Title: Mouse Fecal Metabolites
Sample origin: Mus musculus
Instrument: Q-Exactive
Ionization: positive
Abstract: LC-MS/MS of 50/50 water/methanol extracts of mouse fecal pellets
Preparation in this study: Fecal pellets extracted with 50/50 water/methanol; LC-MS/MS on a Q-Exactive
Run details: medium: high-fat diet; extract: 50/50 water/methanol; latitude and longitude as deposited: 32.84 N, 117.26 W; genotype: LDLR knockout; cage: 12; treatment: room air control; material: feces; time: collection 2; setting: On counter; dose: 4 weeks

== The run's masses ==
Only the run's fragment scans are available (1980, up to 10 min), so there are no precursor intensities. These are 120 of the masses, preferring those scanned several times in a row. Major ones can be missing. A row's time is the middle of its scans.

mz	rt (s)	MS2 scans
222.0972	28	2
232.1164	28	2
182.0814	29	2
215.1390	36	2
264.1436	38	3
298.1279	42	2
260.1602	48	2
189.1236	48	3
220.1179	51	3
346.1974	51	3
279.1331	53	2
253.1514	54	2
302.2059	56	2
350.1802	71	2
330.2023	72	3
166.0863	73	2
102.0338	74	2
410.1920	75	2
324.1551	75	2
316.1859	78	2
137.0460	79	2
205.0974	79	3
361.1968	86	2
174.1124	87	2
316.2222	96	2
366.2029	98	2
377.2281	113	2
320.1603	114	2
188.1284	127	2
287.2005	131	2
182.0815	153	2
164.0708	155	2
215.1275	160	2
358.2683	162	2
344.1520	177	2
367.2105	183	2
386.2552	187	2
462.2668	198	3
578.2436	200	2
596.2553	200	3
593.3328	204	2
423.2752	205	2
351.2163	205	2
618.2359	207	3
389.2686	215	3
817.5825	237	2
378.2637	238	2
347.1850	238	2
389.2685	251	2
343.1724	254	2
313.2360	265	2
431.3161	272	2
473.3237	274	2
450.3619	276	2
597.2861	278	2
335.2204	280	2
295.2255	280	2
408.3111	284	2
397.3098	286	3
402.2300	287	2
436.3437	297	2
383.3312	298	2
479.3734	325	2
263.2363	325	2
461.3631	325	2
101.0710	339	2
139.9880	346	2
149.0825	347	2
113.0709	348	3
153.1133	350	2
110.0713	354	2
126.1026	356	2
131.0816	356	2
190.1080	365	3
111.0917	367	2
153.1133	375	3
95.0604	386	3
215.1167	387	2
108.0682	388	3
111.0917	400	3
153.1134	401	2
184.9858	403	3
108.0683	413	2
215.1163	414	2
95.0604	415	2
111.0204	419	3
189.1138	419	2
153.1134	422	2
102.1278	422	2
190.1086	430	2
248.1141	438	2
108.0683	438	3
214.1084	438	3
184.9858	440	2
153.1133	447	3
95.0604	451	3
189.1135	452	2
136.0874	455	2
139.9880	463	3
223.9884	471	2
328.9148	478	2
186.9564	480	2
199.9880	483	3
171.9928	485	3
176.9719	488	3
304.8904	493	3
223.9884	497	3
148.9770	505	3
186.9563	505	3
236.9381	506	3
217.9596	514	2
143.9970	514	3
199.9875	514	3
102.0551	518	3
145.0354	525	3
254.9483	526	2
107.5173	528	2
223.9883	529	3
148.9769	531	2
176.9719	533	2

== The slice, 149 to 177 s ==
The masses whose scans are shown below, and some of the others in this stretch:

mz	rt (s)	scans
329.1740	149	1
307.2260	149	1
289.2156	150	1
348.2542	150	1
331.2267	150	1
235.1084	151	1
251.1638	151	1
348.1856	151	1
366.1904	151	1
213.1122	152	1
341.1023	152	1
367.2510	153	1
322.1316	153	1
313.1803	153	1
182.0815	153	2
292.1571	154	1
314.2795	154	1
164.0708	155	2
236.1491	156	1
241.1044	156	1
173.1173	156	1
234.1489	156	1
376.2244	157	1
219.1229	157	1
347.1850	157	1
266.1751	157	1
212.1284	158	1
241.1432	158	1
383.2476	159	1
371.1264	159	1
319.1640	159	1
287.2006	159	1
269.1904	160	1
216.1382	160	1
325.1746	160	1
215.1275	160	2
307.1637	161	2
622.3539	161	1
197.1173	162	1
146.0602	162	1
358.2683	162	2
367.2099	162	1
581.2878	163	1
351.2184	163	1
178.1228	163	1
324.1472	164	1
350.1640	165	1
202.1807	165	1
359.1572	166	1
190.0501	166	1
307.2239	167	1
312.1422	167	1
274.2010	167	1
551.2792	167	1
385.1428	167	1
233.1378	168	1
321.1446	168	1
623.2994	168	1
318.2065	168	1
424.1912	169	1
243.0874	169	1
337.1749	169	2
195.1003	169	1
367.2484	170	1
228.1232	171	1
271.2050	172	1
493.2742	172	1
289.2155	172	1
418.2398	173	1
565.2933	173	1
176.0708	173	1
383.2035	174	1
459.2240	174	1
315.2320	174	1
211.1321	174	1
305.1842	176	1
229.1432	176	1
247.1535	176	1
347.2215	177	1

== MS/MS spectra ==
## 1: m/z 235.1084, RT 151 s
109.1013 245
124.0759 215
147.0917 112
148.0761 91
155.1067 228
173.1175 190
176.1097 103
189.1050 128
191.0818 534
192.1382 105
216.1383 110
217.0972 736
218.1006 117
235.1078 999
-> Ion C12H15N2O3+, likely [M+H]+ of C12H14N2O3; structure open. Confidence 0.92.
Assigned peaks: 235.1078 precursor | 217.0972 C12H13N2O2+ (loss of H2O) | 191.0818 C10H11N2O2+ (loss of C2H4O) | 148.0761 C9H10NO+ (loss of C3H5NO2) | 147.0917 C9H11N2+ (loss of C3H4O3) | 124.0759 C7H10NO+ (loss of C5H5NO2) | 109.1013 C8H13+ (loss of C4H2N2O3)

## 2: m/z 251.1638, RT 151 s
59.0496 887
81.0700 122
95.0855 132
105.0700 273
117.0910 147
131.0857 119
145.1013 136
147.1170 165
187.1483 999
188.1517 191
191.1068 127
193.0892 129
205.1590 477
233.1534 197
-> Ion C15H23O3+, likely [M+H]+ of C15H22O3; structure open. Confidence 0.96.
Assigned peaks: 233.1534 C15H21O2+ (loss of H2O) | 205.1590 C14H21O+ (loss of CH2O2) | 191.1068 C12H15O2+ (loss of C3H8O) | 187.1483 C14H19+ (loss of CH2O2 + H2O) | 147.1170 C11H15+ (loss of C4H8O3) | 145.1013 C11H13+ (loss of C4H10O3) | 131.0857 C10H11+ (loss of C5H12O3) | 117.0910 C6H13O2+ (loss of C9H10O) | 105.0700 C8H9+ (loss of C7H14O3) | 95.0855 C7H11+ (loss of C8H12O3) | 81.0700 C6H9+ (loss of C9H14O3) | 59.0496 C3H7O+ (loss of C12H16O2)

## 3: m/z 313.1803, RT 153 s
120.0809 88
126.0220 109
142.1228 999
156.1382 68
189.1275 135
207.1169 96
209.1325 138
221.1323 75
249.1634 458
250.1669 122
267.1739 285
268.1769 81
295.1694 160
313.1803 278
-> Best ion formula, uncertain: C20H25O3+.

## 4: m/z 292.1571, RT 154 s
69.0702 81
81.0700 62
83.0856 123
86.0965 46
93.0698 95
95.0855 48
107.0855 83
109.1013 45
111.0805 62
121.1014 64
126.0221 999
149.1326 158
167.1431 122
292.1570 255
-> Tentatively the lipid FA 11:1 amide of taurine (C13H25NO4S, [M+H]+). Confidence 0.78.
Assigned peaks: 292.1570 precursor | 167.1431 C11H19O+ (loss of C2H7NO3S) | 149.1326 C11H17+ | 126.0221 C2H8NO3S+ (loss of C11H18O) | 121.1014 C9H13+ | 111.0805 C7H11O+ (loss of C6H15NO3S) | 109.1013 C8H13+ (loss of C5H13NO4S) | 107.0855 C8H11+ | 95.0855 C7H11+ (loss of C6H15NO4S) | 93.0698 C7H9+ | 86.0965 C5H12N+ | 83.0856 C6H11+ | 81.0700 C6H9+ | 69.0702 C5H9+

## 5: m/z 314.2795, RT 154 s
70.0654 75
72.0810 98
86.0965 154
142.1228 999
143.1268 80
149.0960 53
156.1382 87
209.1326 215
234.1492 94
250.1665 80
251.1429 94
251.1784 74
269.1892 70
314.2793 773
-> By mass alone: 86.0965 C5H12N+, 72.0810 C4H10N+, 70.0654 C4H8N+. Possible markers: 86.0965 (leucine or isoleucine immonium). Tentative formulas, best first: C17H36N3O2+ 0.08. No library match.

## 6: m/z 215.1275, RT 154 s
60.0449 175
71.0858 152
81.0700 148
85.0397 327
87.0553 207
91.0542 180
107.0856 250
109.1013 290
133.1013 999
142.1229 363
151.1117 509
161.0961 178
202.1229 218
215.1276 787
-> Ion C11H19O4+, likely [M+H]+ of C11H18O4; structure open. Confidence 0.98.
Assigned peaks: 215.1276 precursor | 161.0961 C11H13O+ (loss of 3 H2O) | 151.1117 C10H15O+ (loss of CH2O2 + H2O) | 133.1013 C10H13+ | 109.1013 C8H13+ (loss of C3H6O4) | 107.0856 C8H11+ (loss of C3H8O4) | 91.0542 C7H7+ | 81.0700 C6H9+ (loss of C5H10O4) | 71.0858 C5H11+ (loss of C6H8O4)

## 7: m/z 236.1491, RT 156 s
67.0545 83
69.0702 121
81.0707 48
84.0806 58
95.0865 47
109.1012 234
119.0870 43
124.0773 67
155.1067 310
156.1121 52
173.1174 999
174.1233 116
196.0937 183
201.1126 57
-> Ion C10H22NO5+, likely [M+NH4]+ of C10H18O5; structure open. Confidence 0.97.
Chance of each structure for C10H18O5 [M+NH4]+: 0.24 2-Hydroxydecanedioic acid, O=C(O)CCCCCCCC(O)C(=O)O | 0.76 none of these
Assigned peaks: 201.1126 C10H17O4+ (loss of H2O + NH3) | 173.1174 C9H17O3+ (loss of CH5NO2) | 155.1067 C9H15O2+ | 109.1012 C8H13+ | 95.0865 C7H11+ | 81.0707 C6H9+ | 69.0702 C5H9+ (loss of C5H13NO5) | 67.0545 C5H7+

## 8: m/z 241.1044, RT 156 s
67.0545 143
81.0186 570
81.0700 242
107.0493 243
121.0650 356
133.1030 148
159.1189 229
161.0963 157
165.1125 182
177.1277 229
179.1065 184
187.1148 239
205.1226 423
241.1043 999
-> Comes out with scan 7, and the two masses fit one molecule, C10H18O5, as [M+NH4]+ there and [M+Na]+ here. Without that clue: By mass alone: 81.0700 C6H9+, 67.0545 C5H7+. Formula: undetermined. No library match.

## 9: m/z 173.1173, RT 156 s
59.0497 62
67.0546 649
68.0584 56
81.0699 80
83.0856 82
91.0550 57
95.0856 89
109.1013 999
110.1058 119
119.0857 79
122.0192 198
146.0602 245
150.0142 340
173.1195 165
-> The ion is C9H17O3+. Possibly formed in the source. Confidence 1.00.
Assigned peaks: 119.0857 C9H11+ (loss of 3 H2O) | 109.1013 C8H13+ (loss of CH2O2 + H2O) | 95.0856 C7H11+ (loss of C2H6O3) | 91.0550 C7H7+ | 83.0856 C6H11+ (loss of C3H6O3) | 81.0699 C6H9+ (loss of C3H8O3) | 67.0546 C5H7+ (loss of C4H10O3) | 59.0497 C3H7O+ (loss of C6H10O2)

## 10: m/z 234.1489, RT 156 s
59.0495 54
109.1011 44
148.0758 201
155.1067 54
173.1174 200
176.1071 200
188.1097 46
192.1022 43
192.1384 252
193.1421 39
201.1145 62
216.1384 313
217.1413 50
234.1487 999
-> The ion is C14H20NO2+. Confidence 0.97.
Assigned peaks: 234.1487 precursor | 216.1384 C14H18NO+ (loss of H2O) | 201.1145 C13H15NO+• | 192.1384 C12H18NO+ (loss of C2H2O) | 192.1022 C11H14NO2+ (loss of C3H6) | 176.1071 C11H14NO+ (loss of C3H6O) | 155.1067 C9H15O2+ (loss of C5H5N) | 148.0758 C9H10NO+ (loss of C5H10O) | 109.1011 C8H13+ (loss of C6H7NO2) | 59.0495 C3H7O+ (loss of C11H13NO)

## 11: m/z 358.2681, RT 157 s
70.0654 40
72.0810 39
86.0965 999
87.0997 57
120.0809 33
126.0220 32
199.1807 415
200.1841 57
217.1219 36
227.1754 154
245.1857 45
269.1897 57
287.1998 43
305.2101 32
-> Ion C18H36N3O4+, likely [M+H]+ of C18H35N3O4; structure open. Confidence 0.95.
Chance of each structure for C18H35N3O4 [M+H]+: 0.15 Leu-leu-leu, CC(C)CC(N)C(=O)NC(CC(C)C)C(=O)NC(CC(C)C)C(=O)O | 0.04 Ile-Ile-Ile, CCC(C)C(N)C(=O)NC(C(=O)NC(C(=O)O)C(C)CC)C(C)CC | 0.81 none of these
Assigned peaks: 245.1857 C12H25N2O3+ (loss of C6H11NO) | 227.1754 C12H23N2O2+ (loss of C6H13NO2) | 199.1807 C11H23N2O+ (loss of C7H13NO3) | 86.0965 C5H12N+ | 70.0654 C4H8N+

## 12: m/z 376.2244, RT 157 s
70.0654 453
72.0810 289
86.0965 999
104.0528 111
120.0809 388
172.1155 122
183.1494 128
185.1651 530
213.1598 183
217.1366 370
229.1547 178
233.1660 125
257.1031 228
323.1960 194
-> Ion C20H30N3O4+, likely [M+H]+ of C20H29N3O4; structure open. Confidence 0.71.
Assigned peaks: 323.1960 C17H27N2O4+ (loss of C3H3N) | 257.1031 C15H15NO3+• | 233.1660 C14H21N2O+ (loss of C6H9NO3) | 229.1547 C11H21N2O3+ (loss of C9H9NO) | 213.1598 C11H21N2O2+ (loss of C9H9NO2) | 185.1651 C10H21N2O+ (loss of C10H9NO3) | 183.1494 C10H19N2O+ (loss of C10H11NO3) | 120.0809 C8H10N+ | 86.0965 C5H12N+ | 72.0810 C4H10N+ | 70.0654 C4H8N+

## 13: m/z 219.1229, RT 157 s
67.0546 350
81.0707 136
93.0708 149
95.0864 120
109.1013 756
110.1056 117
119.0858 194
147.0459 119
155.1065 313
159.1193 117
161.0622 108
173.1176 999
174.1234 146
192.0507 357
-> Comes out with scan 7, and the two masses fit one molecule, C10H18O5, as [M+NH4]+ there and [M+H]+ here. Tentatively 2-Hydroxydecanedioic acid, O=C(O)CCCCCCCC(O)C(=O)O (C10H18O5, [M+H]+). Confidence 0.54.
Chance of each structure for C10H18O5 [M+H]+: 0.54 2-Hydroxydecanedioic acid, O=C(O)CCCCCCCC(O)C(=O)O | 0.46 none of these
Assigned peaks: 173.1176 C9H17O3+ (loss of CH2O2) | 155.1065 C9H15O2+ (loss of CH2O2 + H2O) | 119.0858 C9H11+ | 109.1013 C8H13+ (loss of C2H6O5) | 95.0864 C7H11+ (loss of C3H8O5) | 93.0708 C7H9+ | 81.0707 C6H9+ (loss of C4H10O5) | 67.0546 C5H7+ (loss of C5H12O5)

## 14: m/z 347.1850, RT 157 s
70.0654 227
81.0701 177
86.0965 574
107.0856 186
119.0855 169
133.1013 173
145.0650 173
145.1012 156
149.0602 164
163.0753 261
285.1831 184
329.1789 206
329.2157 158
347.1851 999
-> By mass alone: 145.1012 C11H13+, 133.1013 C10H13+, 119.0855 C9H11+, 107.0856 C8H11+, 86.0965 C5H12N+, 81.0701 C6H9+, 70.0654 C4H8N+. Possible markers: 86.0965 (leucine or isoleucine immonium), 70.0654 (proline immonium). Formula: undetermined. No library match.

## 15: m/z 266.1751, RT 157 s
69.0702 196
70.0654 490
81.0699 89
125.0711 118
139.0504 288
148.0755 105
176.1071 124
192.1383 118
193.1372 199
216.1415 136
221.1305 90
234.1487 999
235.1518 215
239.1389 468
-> Ion C15H24NO3+, likely [M+H]+ of C15H23NO3; structure open. Confidence 0.88.
Assigned peaks: 234.1487 C14H20NO2+ (loss of CH4O) | 192.1383 C12H18NO+ (loss of C3H6O2) | 176.1071 C11H14NO+ (loss of C4H10O2) | 148.0755 C9H10NO+ (loss of C6H14O2) | 81.0699 C6H9+ (loss of C9H15NO3) | 70.0654 C4H8N+ (loss of C11H16O3) | 69.0702 C5H9+ (loss of C10H15NO3)

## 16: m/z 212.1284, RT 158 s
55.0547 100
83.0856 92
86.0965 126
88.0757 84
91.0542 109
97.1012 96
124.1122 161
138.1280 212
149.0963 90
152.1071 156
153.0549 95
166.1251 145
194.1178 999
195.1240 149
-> Ion C11H18NO3+, likely [M+H]+ of C11H17NO3; structure open. Confidence 0.81.
Assigned peaks: 194.1178 C11H16NO2+ (loss of H2O) | 153.0549 C8H9O3+ (loss of C3H9N) | 152.1071 C9H14NO+ (loss of C2H4O2) | 149.0963 C10H13O+ (loss of CH5NO2) | 138.1280 C9H16N+ (loss of C2H2O3) | 124.1122 C8H14N+ (loss of C3H4O3) | 97.1012 C7H13+ (loss of C4H5NO3) | 91.0542 C7H7+ (loss of C4H11NO3) | 88.0757 C4H10NO+ (loss of C7H8O2) | 86.0965 C5H12N+ (loss of C6H6O3) | 83.0856 C6H11+ (loss of C5H7NO3) | 55.0547 C4H7+ (loss of C7H11NO3)

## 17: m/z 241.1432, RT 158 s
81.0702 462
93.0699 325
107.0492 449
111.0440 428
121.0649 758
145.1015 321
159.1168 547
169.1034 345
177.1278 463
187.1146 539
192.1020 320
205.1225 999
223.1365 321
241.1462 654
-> Neutral losses: 2 H2O to 205.1225, CH2O2 + H2O to 177.1278. By mass alone: 93.0699 C7H9+, 81.0702 C6H9+. Formula: undetermined. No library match.

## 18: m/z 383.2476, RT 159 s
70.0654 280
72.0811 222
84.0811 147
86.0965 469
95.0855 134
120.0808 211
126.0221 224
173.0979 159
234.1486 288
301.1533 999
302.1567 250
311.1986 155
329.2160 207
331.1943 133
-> Neutral losses: 3 H2O to 329.2160. By mass alone: 120.0808 C8H10N+, 95.0855 C7H11+, 86.0965 C5H12N+, 84.0811 C5H10N+, 72.0811 C4H10N+, 70.0654 C4H8N+. Possible markers: 120.0808 (phenylalanine immonium), 86.0965 (leucine or isoleucine immonium), 70.0654 (proline immonium). Formula: undetermined. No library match.

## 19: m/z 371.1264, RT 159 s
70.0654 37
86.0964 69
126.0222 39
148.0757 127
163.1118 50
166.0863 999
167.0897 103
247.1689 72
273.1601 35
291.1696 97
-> By mass alone: 86.0964 C5H12N+. Tentative formulas, best first: C16H23N2O6S+ 0.20. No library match.

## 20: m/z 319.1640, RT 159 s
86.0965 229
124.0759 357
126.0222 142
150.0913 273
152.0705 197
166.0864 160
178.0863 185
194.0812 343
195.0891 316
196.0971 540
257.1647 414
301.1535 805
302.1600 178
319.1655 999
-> Ion C17H23N2O4+, likely [M+H]+ of C17H22N2O4; structure open. Confidence 0.89.
Assigned peaks: 319.1655 precursor | 301.1535 C17H21N2O3+ (loss of H2O) | 257.1647 C16H21N2O+ (loss of CH2O3) | 196.0971 C10H14NO3+ (loss of C7H9NO) | 195.0891 C10H13NO3+• | 194.0812 C10H12NO3+ (loss of C7H11NO) | 178.0863 C10H12NO2+ (loss of C7H11NO2) | 166.0864 C9H12NO2+ (loss of C8H11NO2) | 152.0705 C8H10NO2+ (loss of C9H13NO2) | 150.0913 C9H12NO+ (loss of C8H11NO3) | 124.0759 C7H10NO+ (loss of C10H13NO3) | 86.0965 C5H12N+

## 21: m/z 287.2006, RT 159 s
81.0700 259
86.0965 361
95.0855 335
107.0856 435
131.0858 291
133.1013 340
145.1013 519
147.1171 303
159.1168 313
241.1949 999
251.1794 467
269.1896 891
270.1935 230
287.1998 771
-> Neutral losses: H2O to 269.1896, 2 H2O to 251.1794, CH2O2 to 241.1949. By mass alone: 159.1168 C12H15+, 147.1171 C11H15+, 145.1013 C11H13+, 133.1013 C10H13+, 131.0858 C10H11+, 107.0856 C8H11+, 95.0855 C7H11+, 86.0965 C5H12N+, 81.0700 C6H9+. Possible markers: 86.0965 (leucine or isoleucine immonium). Formula: undetermined. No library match.

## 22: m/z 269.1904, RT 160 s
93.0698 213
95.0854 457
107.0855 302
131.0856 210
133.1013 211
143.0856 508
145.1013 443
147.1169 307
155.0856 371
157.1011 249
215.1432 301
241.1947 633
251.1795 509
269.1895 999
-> Neutral losses: H2O to 251.1795, CO to 241.1947. By mass alone: 157.1011 C12H13+, 155.0856 C12H11+, 147.1169 C11H15+, 145.1013 C11H13+, 143.0856 C11H11+, 133.1013 C10H13+, 131.0856 C10H11+, 107.0855 C8H11+, 95.0854 C7H11+, 93.0698 C7H9+. Formula: undetermined. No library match.

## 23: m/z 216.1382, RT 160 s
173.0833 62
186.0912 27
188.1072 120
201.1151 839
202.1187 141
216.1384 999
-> Ion C14H18NO+, likely [M+H]+ of C14H17NO; structure open. Confidence 0.90.
Chance of each structure for C14H17NO [M+H]+: 0.06 6-methoxy-4a-methyl-1,2,3,4-tetrahydrocarbazole, COc1ccc2c(c1)C1(C)CCCCC1=N2 | 0.05 7-methoxy-9-methyl-1,2,3,4-tetrahydrocarbazole, COc1ccc2c3c(n(C)c2c1)CCCC3 | 0.05 8-methoxy-5-methyl-2,3,4,9-tetrahydro-1H-carbazole, COc1ccc(C)c2c3c([nH]c12)CCCC3 | 0.04 COc1cc2c3c(c1)c(C)c(C)n3CCC2 | 0.04 8-methoxy-9-methyl-1,2,3,4-tetrahydrocarbazole, COc1cccc2c3c(n(C)c12)CCCC3 | 0.76 none of these
Assigned peaks: 216.1384 precursor | 201.1151 C13H15NO+• | 188.1072 C12H14NO+ (loss of C2H4)

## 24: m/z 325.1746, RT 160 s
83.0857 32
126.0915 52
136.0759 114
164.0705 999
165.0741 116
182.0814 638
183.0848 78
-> Best ion formula, uncertain: C16H25N2O5+. Another ion of the same compound would help confirm this. Confidence 0.50.
Assigned peaks: 182.0814 C9H12NO3+ (loss of C7H13NO2) | 164.0705 C9H10NO2+ (loss of C7H15NO3) | 136.0759 C8H10NO+ (loss of C8H15NO4) | 126.0915 C7H12NO+ (loss of C9H13NO4)

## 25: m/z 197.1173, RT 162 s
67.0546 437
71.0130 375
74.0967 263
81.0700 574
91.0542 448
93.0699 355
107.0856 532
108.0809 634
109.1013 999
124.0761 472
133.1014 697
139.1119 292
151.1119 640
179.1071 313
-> Elutes with scan 6, and together they fit one molecule, C11H18O4, as [M+H]+ there and [M+H-H2O]+ here. So this ion is probably C11H17O3+.
Assigned peaks: 179.1071 C11H15O2+ (loss of H2O) | 151.1119 C10H15O+ (loss of CH2O2) | 139.1119 C9H15O+ (loss of C2H2O2) | 133.1014 C10H13+ (loss of CH2O2 + H2O) | 109.1013 C8H13+ (loss of C3H4O3) | 107.0856 C8H11+ (loss of C3H6O3) | 93.0699 C7H9+ (loss of C4H8O3) | 91.0542 C7H7+ (loss of C4H10O3) | 81.0700 C6H9+ (loss of C5H8O3) | 71.0130 C3H3O2+ (loss of C8H14O) | 67.0546 C5H7+ (loss of C6H10O3)

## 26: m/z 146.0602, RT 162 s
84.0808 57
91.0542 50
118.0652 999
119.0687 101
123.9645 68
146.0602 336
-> The ion is C9H8NO+. Confidence 1.00.
Assigned peaks: 146.0602 precursor | 118.0652 C8H8N+ (loss of CO) | 91.0542 C7H7+ (loss of C2HNO)

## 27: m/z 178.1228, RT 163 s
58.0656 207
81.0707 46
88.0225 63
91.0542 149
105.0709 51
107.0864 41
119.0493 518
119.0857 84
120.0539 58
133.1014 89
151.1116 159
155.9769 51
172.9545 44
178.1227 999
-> The ion is C11H16NO+. Confidence 1.00.
Chance of each structure for C11H16NO [M]+: 0.16 (2-formylphenyl)methyl-trimethylazanium, C[N+](C)(C)Cc1ccccc1C=O | 0.09 trimethyl(phenacyl)azanium, C[N+](C)(C)CC(=O)c1ccccc1 | 0.06 (3-formylphenyl)methyl-trimethylazanium, C[N+](C)(C)Cc1cccc(C=O)c1 | 0.69 none of these
Assigned peaks: 178.1227 precursor | 151.1116 C10H15O+ (loss of HCN) | 133.1014 C10H13+ (loss of CH3NO) | 119.0857 C9H11+ (loss of C2H5NO) | 119.0493 C8H7O+ (loss of C3H9N) | 107.0864 C8H11+ (loss of C3H5NO) | 105.0709 C8H9+ (loss of C3H7NO) | 91.0542 C7H7+ (loss of C4H9NO) | 81.0707 C6H9+ (loss of C5H7NO) | 58.0656 C3H8N+ (loss of C8H8O)

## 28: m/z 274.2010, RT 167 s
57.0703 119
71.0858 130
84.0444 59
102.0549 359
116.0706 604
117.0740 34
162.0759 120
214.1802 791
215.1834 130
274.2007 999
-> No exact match. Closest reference: a known compound, CCCCCCCCNC(CC(=O)O)C(=O)O ([M+H]+ 246.1700), shifted by +28.0313 (+C2H4). Ion C14H28NO4+, neutral C14H27NO4. The scaffold is a hypothesis.
Assigned peaks: 274.2007 precursor | 214.1802 C12H24NO2+ (loss of C2H4O2) | 162.0759 C6H12NO4+ (loss of C8H16) | 116.0706 C5H10NO2+ (loss of C9H18O2) | 102.0549 C4H8NO2+ (loss of C10H20O2) | 84.0444 C4H6NO+ (loss of C10H22O3) | 71.0858 C5H11+ | 57.0703 C4H9+

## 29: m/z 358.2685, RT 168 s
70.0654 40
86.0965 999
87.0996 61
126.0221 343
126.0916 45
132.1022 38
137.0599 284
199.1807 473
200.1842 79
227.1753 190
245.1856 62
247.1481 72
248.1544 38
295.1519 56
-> Ion C18H36N3O4+, likely [M+H]+ of C18H35N3O4; structure open. Confidence 0.93.
Chance of each structure for C18H35N3O4 [M+H]+: 0.15 Leu-leu-leu, CC(C)CC(N)C(=O)NC(CC(C)C)C(=O)NC(CC(C)C)C(=O)O | 0.04 Ile-Ile-Ile, CCC(C)C(N)C(=O)NC(C(=O)NC(C(=O)O)C(C)CC)C(C)CC | 0.81 none of these
Assigned peaks: 245.1856 C12H25N2O3+ (loss of C6H11NO) | 227.1753 C12H23N2O2+ (loss of C6H13NO2) | 199.1807 C11H23N2O+ (loss of C7H13NO3) | 137.0599 C8H9O2+ | 126.0916 C7H12NO+ | 86.0965 C5H12N+

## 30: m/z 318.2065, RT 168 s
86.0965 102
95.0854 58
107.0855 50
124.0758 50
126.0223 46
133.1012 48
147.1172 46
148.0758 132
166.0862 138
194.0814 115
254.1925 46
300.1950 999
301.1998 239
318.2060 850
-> The ion is C19H28NO3+. Confidence 1.00.
Assigned peaks: 318.2060 precursor | 300.1950 C19H26NO2+ (loss of H2O) | 194.0814 C10H12NO3+ (loss of C9H16) | 166.0862 C9H12NO2+ (loss of C10H16O) | 148.0758 C9H10NO+ (loss of C10H18O2) | 147.1172 C11H15+ (loss of C8H13NO3) | 133.1012 C10H13+ (loss of C9H15NO3) | 124.0758 C7H10NO+ (loss of C12H18O2) | 107.0855 C8H11+ | 95.0854 C7H11+ | 86.0965 C5H12N+

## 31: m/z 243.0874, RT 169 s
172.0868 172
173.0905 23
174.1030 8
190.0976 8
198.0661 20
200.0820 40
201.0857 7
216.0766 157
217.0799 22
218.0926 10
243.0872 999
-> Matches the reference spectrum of lumichrome. Formula C12H10N4O2, ion [M+H]+, structure Cc1cc2nc3nc(O)nc(O)c3nc2cc1C. Belongs to Organoheterocyclic compounds > Pteridines and derivatives.
Assigned peaks: 243.0872 precursor | 216.0766 C11H10N3O2+ (loss of HCN) | 200.0820 C11H10N3O+ (loss of HNCO) | 198.0661 C11H8N3O+ (loss of CH3NO) | 172.0868 C10H10N3+ (loss of C2HNO2)

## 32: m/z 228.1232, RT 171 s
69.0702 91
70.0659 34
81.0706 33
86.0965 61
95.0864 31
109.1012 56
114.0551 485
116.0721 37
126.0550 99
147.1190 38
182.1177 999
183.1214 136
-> Ion C11H18NO4+, likely [M+H]+ of C11H17NO4; structure open. Confidence 0.96. Class: Carboxylic acids and derivatives.
Chance of each structure for C11H17NO4 [M+H]+: 0.14 2-(2,6-dioxopiperidin-1-yl)-4-methylpentanoic acid, CC(C)CC(C(=O)O)N1C(=O)CCCC1=O | 0.14 2-(2,6-dioxopiperidin-1-yl)-3-methylpentanoic acid, CCC(C)C(C(=O)O)N1C(=O)CCCC1=O | 0.08 2-(2,6-dioxopiperidin-1-yl)hexanoic acid, CCCCC(C(=O)O)N1C(=O)CCCC1=O | 0.64 none of these
Assigned peaks: 182.1177 C10H16NO2+ (loss of CH2O2) | 126.0550 C6H8NO2+ (loss of C5H10O2) | 114.0551 C5H8NO2+ (loss of C6H10O2) | 109.1012 C8H13+ (loss of C3H5NO4) | 86.0965 C5H12N+ (loss of C6H6O4) | 69.0702 C5H9+ (loss of C6H9NO4)

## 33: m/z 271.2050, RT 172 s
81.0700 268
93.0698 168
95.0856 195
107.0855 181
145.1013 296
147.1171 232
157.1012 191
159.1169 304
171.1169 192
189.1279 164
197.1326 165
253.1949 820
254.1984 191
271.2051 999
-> Precursor ion composition C19H27O+; no structure assigned.
Assigned peaks: 271.2051 precursor | 253.1949 C19H25+ (loss of H2O) | 197.1326 C15H17+ (loss of C4H10O) | 189.1279 C13H17O+ (loss of C6H10) | 171.1169 C13H15+ (loss of C6H12O) | 159.1169 C12H15+ (loss of C7H12O) | 157.1012 C12H13+ (loss of C7H14O) | 147.1171 C11H15+ (loss of C8H12O) | 145.1013 C11H13+ (loss of C8H14O) | 107.0855 C8H11+ (loss of C11H16O) | 95.0856 C7H11+ (loss of C12H16O) | 93.0698 C7H9+ (loss of C12H18O) | 81.0700 C6H9+ (loss of C13H18O)

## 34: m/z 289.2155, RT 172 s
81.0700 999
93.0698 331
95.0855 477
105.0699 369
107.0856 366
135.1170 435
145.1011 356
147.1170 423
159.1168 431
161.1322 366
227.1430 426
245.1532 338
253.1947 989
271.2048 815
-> Level 3: C19H28O2 | [M+H]+ | Dehydroepiandrosterone or isomer | CC12CCC3C(CC=C4CC(O)CCC43C)C1CCC2=O Ambiguous: androstanedione (CC12CCC3C(CCC4CC(=O)CCC43C)C1CCC2=O) fits too. Compound class: Lipids and lipid-like molecules / Steroids and steroid derivatives.
Assigned peaks: 271.2048 C19H27O+ (loss of H2O) | 253.1947 C19H25+ (loss of 2 H2O) | 161.1322 C12H17+ (loss of C7H12O2) | 159.1168 C12H15+ (loss of C7H14O2) | 147.1170 C11H15+ (loss of C8H14O2) | 145.1011 C11H13+ (loss of C8H16O2) | 135.1170 C10H15+ (loss of C9H14O2) | 107.0856 C8H11+ (loss of C11H18O2) | 105.0699 C8H9+ (loss of C11H20O2) | 95.0855 C7H11+ (loss of C12H18O2) | 93.0698 C7H9+ (loss of C12H20O2) | 81.0700 C6H9+

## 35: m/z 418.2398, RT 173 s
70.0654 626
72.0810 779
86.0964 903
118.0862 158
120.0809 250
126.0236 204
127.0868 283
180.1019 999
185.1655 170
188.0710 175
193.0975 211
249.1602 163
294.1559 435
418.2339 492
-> By mass alone: 120.0809 C8H10N+, 118.0862 C5H12NO2+, 86.0964 C5H12N+, 72.0810 C4H10N+, 70.0654 C4H8N+. Possible markers: 120.0809 (phenylalanine immonium), 86.0964 (leucine or isoleucine immonium), 70.0654 (proline immonium). Formula: undetermined. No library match.

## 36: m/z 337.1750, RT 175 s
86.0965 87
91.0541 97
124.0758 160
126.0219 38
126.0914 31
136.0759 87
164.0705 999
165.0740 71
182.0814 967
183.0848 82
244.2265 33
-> Ion C17H25N2O5+, likely [M+H]+ of C17H24N2O5; structure open. This scan alone may not settle the call. Confidence 0.79.
Assigned peaks: 182.0814 C9H12NO3+ (loss of C8H13NO2) | 164.0705 C9H10NO2+ (loss of C8H15NO3) | 136.0759 C8H10NO+ | 124.0758 C7H10NO+ | 91.0541 C7H7+ | 86.0965 C5H12N+

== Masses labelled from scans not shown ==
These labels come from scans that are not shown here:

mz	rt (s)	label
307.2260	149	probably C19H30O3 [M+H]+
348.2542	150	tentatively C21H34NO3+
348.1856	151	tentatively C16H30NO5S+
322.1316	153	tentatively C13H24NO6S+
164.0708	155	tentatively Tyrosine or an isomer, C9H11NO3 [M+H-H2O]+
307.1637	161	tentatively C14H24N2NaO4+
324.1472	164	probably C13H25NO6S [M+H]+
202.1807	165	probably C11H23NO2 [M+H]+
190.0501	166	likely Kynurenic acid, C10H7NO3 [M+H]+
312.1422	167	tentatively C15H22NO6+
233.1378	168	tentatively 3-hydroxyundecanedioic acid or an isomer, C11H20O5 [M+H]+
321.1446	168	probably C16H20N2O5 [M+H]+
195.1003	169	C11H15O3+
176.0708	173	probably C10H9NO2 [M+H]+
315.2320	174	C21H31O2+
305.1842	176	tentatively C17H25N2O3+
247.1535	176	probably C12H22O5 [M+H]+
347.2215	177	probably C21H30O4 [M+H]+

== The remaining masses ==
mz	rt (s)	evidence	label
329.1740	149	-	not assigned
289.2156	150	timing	probably [M+H-H2O]+ of the molecule that gives 307.2260 (C19H30O3)
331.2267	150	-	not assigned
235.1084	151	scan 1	probably C12H14N2O3 [M+H]+
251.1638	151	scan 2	probably C15H22O3 [M+H]+
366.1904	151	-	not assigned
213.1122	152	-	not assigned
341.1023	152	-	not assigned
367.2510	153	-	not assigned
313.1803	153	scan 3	tentatively C20H25O3+
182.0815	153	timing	probably [M+H]+ of the molecule that gives 164.0708 (tentatively Tyrosine or an isomer)
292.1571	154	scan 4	tentatively FA 11:1 amide of taurine, C13H25NO4S [M+H]+
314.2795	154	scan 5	not assigned
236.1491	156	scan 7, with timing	probably [M+NH4]+ of the molecule that gives 219.1229 (tentatively 2-Hydroxydecanedioic acid)
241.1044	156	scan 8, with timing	probably [M+Na]+ of the molecule that gives 219.1229 (tentatively 2-Hydroxydecanedioic acid)
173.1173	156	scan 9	C9H17O3+
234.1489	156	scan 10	C14H20NO2+
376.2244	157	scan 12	probably C20H29N3O4 [M+H]+
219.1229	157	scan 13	tentatively 2-Hydroxydecanedioic acid, C10H18O5 [M+H]+
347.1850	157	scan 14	not assigned
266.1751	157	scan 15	probably C15H23NO3 [M+H]+
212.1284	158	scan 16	probably C11H17NO3 [M+H]+
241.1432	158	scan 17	not assigned
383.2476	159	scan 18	not assigned
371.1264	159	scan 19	not assigned
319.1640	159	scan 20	probably C17H22N2O4 [M+H]+
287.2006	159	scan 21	not assigned
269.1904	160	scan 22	not assigned
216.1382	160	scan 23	probably C14H17NO [M+H]+
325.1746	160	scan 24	tentatively C16H25N2O5+
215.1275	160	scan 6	probably C11H18O4 [M+H]+
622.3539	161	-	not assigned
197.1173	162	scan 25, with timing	probably [M+H-H2O]+ of the molecule that gives 215.1275 (C11H18O4)
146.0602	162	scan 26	C9H8NO+
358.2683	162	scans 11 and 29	probably C18H35N3O4 [M+H]+
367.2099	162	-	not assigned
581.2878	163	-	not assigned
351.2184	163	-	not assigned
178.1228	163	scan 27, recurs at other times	C11H16NO+ (perhaps background, or a peak's tail)
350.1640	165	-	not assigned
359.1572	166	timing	probably [M+Na]+ of the molecule that gives 337.1749 (C17H24N2O5)
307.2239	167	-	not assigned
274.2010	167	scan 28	probably C14H27NO4 [M+H]+
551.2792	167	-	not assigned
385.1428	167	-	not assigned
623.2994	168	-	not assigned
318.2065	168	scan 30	C19H28NO3+
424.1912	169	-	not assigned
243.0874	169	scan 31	putatively lumichrome, C12H10N4O2 [M+H]+
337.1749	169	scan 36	probably C17H24N2O5 [M+H]+
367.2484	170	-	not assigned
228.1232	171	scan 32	probably C11H17NO4 [M+H]+
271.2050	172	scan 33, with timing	probably [M+H-H2O]+ of the molecule that gives 289.2155 (tentatively Dehydroepiandrosterone or an isomer)
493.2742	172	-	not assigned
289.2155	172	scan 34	tentatively Dehydroepiandrosterone or an isomer, C19H28O2 [M+H]+
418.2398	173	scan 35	not assigned
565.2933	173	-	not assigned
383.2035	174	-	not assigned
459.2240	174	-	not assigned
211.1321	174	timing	probably [M+H-2H2O]+ of the molecule that gives 247.1535 (C12H22O5)
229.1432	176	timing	probably [M+H-H2O]+ of the molecule that gives 247.1535 (C12H22O5)

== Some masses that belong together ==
- At 149 s, 2 masses probably come from one molecule, C19H30O3: 307.2260 [M+H]+ and 289.2156 [M+H-H2O]+.
- At 155 s, 2 masses probably come from one molecule, tentatively Tyrosine or an isomer (C9H11NO3): 164.0708 [M+H-H2O]+ and 182.0815 [M+H]+.
- At 157 s, 3 masses probably come from one molecule, tentatively 2-Hydroxydecanedioic acid (C10H18O5): 219.1229 [M+H]+, 241.1044 [M+Na]+ and 236.1491 [M+NH4]+.
- At 160 s, 2 masses probably come from one molecule, C11H18O4: 215.1275 [M+H]+ and 197.1173 [M+H-H2O]+.
- At 169 s, 2 masses probably come from one molecule, C17H24N2O5: 337.1749 [M+H]+ and 359.1572 [M+Na]+.
- At 172 s, 2 masses probably come from one molecule, tentatively Dehydroepiandrosterone or an isomer (C19H28O2): 289.2155 [M+H]+ and 271.2050 [M+H-H2O]+.
- At 176 s, 3 masses probably come from one molecule, C12H22O5: 247.1535 [M+H]+, 229.1432 [M+H-H2O]+ and 211.1321 [M+H-2H2O]+.